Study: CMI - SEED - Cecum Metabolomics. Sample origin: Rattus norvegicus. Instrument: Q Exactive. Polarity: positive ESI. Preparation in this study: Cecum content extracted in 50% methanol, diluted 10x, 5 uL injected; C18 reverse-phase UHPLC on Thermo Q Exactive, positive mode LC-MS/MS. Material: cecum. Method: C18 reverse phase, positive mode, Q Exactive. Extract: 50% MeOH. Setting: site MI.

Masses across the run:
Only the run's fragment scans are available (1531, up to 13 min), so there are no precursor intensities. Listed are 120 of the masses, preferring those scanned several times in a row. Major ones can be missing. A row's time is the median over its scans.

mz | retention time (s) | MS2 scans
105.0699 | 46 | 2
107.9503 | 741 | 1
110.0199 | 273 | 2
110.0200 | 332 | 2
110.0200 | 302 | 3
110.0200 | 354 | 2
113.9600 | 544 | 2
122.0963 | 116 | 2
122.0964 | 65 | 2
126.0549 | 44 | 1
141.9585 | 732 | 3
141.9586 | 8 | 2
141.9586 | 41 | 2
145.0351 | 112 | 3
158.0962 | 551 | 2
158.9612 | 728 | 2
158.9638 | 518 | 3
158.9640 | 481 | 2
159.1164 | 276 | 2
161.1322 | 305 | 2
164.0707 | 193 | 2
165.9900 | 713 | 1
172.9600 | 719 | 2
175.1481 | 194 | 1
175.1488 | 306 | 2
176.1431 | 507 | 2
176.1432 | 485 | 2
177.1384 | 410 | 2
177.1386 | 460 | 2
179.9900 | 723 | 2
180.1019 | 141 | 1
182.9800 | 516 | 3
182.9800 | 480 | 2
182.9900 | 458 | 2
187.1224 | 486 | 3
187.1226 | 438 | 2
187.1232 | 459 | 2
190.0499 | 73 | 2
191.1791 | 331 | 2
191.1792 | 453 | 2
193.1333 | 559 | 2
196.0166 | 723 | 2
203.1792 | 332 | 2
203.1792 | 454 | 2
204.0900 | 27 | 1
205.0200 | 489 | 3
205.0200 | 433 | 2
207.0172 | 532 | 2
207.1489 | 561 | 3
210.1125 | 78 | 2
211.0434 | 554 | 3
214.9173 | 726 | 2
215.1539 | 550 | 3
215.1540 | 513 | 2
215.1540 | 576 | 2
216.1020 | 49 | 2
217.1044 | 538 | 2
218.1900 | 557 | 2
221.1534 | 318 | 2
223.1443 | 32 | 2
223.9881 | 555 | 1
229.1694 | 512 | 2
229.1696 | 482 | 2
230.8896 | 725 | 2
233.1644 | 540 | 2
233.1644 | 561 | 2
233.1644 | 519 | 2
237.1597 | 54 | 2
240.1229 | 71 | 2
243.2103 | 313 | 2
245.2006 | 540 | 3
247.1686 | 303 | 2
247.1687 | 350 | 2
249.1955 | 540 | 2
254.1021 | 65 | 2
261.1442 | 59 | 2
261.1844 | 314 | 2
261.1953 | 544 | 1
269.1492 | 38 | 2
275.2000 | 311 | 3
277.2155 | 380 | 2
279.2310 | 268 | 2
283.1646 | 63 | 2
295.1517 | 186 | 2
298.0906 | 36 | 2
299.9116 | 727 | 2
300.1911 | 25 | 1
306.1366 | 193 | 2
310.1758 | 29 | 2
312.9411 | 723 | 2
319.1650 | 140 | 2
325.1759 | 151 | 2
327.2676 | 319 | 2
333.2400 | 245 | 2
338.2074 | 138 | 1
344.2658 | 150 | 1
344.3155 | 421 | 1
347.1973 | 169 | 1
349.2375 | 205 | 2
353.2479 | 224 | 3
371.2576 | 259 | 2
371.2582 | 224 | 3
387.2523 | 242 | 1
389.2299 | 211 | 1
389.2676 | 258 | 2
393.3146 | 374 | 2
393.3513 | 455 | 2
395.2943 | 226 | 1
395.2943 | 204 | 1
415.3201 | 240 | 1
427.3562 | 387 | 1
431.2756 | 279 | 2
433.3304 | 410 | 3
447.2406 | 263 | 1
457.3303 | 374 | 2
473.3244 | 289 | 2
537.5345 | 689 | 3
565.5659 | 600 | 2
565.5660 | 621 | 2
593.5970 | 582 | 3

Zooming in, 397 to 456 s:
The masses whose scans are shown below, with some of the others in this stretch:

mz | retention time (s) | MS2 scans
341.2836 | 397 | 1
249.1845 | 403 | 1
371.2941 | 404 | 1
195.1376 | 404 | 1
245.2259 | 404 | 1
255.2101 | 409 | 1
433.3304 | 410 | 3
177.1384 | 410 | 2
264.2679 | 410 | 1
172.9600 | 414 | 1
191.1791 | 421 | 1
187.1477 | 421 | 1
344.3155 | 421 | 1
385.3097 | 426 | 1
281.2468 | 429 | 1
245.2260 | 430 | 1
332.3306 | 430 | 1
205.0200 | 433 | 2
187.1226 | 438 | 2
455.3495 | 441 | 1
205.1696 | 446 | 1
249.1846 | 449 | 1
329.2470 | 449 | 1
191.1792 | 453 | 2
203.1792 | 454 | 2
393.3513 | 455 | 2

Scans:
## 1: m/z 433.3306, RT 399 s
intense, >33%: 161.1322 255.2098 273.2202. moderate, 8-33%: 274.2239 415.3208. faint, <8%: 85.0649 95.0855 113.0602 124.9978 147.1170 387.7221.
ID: The ion is C27H45O4+. (p = 1.00).
Peaks:
  415.3208 C27H43O3+
  273.2202 C19H29O+
  255.2098 C19H27+
  161.1322 C12H17+
  147.1170 C11H15+
  113.0602 C6H9O2+
  85.0649 C5H9O+

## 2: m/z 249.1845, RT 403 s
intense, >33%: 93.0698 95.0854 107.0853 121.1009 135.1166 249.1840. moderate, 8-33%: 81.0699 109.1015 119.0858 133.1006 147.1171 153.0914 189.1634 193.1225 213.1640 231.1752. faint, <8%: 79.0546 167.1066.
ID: The ion is C16H25O2+. (p = 1.00).
Peaks:
  249.1840 C16H25O2+ (precursor)
  213.1640 C16H21+
  193.1225 C12H17O2+
  189.1634 C14H21+
  167.1066 C10H15O2+
  153.0914 C9H13O2+
  147.1171 C11H15+
  135.1166 C10H15+
  133.1006 C10H13+
  121.1009 C9H13+
  119.0858 C9H11+
  109.1015 C8H13+
  107.0853 C8H11+
  95.0854 C7H11+
  93.0698 C7H9+
  81.0699 C6H9+
  79.0546 C6H7+

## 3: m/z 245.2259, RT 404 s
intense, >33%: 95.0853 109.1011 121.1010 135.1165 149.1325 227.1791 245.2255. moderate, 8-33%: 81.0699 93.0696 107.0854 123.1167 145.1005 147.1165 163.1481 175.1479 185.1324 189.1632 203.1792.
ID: The ion is C18H29+. (p = 1.00).
Peaks:
  245.2255 C18H29+ (precursor)
  203.1792 C15H23+
  189.1632 C14H21+
  175.1479 C13H19+
  163.1481 C12H19+
  149.1325 C11H17+
  147.1165 C11H15+
  145.1005 C11H13+
  135.1165 C10H15+
  123.1167 C9H15+
  121.1010 C9H13+
  109.1011 C8H13+
  107.0854 C8H11+
  95.0853 C7H11+
  93.0696 C7H9+
  81.0699 C6H9+

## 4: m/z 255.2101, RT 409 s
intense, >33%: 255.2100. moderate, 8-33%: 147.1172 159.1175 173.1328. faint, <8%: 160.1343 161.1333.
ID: The ion is C19H27+. This scan alone may not settle the call. (p = 0.98).
Peaks:
  255.2100 C19H27+ (precursor)
  173.1328 C13H17+
  161.1333 C12H17+
  159.1175 C12H15+
  147.1172 C11H15+
Structure candidates for C19H30O2 [M+H-2H2O]+, most likely first:
  CC12CCC3C(CCC4CC(O)CCC43C)C1=CCC2O, p=0.06
  CC12C=CCC1C1C(O)CC3CC(O)CCC3(C)C1CC2, p=0.05
  none of these, p=0.89

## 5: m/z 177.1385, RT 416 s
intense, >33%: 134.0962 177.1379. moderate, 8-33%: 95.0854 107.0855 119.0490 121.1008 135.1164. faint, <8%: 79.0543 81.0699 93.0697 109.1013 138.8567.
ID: Likely formula C11H16N2 ([M+H]+, ion C11H17N2+). (p = 0.90).
Peaks:
  177.1379 C11H17N2+ (precursor)
  135.1164 C10H15+
  134.0962 C9H12N+
  121.1008 C9H13+
  109.1013 C8H13+
  107.0855 C8H11+
  95.0854 C7H11+
  93.0697 C7H9+
  81.0699 C6H9+
  79.0543 C6H7+
Structure candidates for C11H16N2 [M+H]+, most likely first:
  1-(3-Methylphenyl)piperazine, Cc1cccc(N2CCNCC2)c1, p=0.10
  1-(4-methylphenyl)piperazine, Cc1ccc(N2CCNCC2)cc1, p=0.06
  Ortho-Methylphenylpiperazine, Cc1ccccc1N1CCNCC1, p=0.04
  none of these, p=0.80

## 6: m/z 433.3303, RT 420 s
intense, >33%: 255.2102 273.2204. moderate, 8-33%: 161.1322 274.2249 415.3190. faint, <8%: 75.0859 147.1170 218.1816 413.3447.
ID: The ion is C27H45O4+. (p = 1.00).
Peaks:
  415.3190 C27H43O3+
  273.2204 C19H29O+
  255.2102 C19H27+
  161.1322 C12H17+
  147.1170 C11H15+

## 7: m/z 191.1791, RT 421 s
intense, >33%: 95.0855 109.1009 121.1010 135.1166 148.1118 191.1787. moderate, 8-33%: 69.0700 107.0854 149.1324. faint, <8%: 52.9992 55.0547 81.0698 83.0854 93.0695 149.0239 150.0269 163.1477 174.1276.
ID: The ion is C14H23+. (p = 1.00).
Peaks:
  191.1787 C14H23+ (precursor)
  163.1477 C12H19+
  149.1324 C11H17+
  135.1166 C10H15+
  121.1010 C9H13+
  109.1009 C8H13+
  107.0854 C8H11+
  95.0855 C7H11+
  93.0695 C7H9+
  83.0854 C6H11+
  81.0698 C6H9+
  69.0700 C5H9+
  55.0547 C4H7+

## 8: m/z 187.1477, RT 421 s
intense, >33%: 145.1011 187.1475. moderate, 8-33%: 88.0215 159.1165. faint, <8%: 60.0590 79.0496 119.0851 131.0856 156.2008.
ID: The ion is C14H19+. (p = 1.00).
Peaks:
  187.1475 C14H19+ (precursor)
  159.1165 C12H15+
  145.1011 C11H13+
  131.0856 C10H11+
  119.0851 C9H11+

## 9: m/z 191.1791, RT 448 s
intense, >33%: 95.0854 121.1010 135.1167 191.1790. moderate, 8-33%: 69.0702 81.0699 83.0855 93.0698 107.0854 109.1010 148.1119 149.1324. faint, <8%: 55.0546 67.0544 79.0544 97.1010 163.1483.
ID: The ion is C14H23+. (p = 1.00).
Peaks:
  191.1790 C14H23+ (precursor)
  149.1324 C11H17+
  135.1167 C10H15+
  121.1010 C9H13+
  109.1010 C8H13+
  107.0854 C8H11+
  97.1010 C7H13+
  95.0854 C7H11+
  93.0698 C7H9+
  83.0855 C6H11+
  81.0699 C6H9+
  79.0544 C6H7+
  69.0702 C5H9+
  55.0546 C4H7+

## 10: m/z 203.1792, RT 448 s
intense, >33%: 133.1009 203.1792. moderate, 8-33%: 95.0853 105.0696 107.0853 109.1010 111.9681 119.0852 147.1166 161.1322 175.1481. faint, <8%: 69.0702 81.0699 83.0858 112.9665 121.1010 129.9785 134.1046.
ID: The ion is C15H23+. (p = 1.00).
Peaks:
  203.1792 C15H23+ (precursor)
  175.1481 C13H19+
  161.1322 C12H17+
  147.1166 C11H15+
  133.1009 C10H13+
  121.1010 C9H13+
  119.0852 C9H11+
  109.1010 C8H13+
  107.0853 C8H11+
  105.0696 C8H9+
  95.0853 C7H11+
  83.0858 C6H11+
  81.0699 C6H9+
  69.0702 C5H9+

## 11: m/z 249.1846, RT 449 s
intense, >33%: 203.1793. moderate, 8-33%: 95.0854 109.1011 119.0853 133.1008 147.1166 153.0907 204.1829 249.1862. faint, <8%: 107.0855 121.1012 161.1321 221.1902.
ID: Likely formula C16H24O2 ([M+H]+, ion C16H25O2+). (p = 0.90).
Peaks:
  249.1862 C16H25O2+ (precursor)
  203.1793 C15H23+
  161.1321 C12H17+
  153.0907 C9H13O2+
  147.1166 C11H15+
  133.1008 C10H13+
  121.1012 C9H13+
  119.0853 C9H11+
  109.1011 C8H13+
  107.0855 C8H11+
  95.0854 C7H11+

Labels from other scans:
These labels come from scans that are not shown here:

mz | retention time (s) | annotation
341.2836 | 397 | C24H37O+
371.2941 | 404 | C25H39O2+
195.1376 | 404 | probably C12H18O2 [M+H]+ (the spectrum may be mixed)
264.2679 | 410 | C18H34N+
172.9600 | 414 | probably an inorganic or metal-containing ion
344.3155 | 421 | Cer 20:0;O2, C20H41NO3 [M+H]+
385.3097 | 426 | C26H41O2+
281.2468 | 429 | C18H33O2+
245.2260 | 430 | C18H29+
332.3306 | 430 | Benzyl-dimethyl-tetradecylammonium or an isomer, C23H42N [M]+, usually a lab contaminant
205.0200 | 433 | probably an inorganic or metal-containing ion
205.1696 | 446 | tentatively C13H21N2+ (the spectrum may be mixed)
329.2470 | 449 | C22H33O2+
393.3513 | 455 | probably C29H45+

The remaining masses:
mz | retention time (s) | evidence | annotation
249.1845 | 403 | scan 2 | C16H25O2+
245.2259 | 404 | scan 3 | C18H29+
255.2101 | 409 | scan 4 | probably C19H27+
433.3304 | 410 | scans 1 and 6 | C27H45O4+
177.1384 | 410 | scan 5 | probably C11H16N2 [M+H]+
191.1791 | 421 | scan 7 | C14H23+
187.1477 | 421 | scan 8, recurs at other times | C14H19+ (perhaps background, or a peak's tail)
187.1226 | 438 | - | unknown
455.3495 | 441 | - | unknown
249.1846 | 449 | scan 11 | probably C16H24O2 [M+H]+
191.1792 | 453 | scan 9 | C14H23+
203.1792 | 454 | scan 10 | C15H23+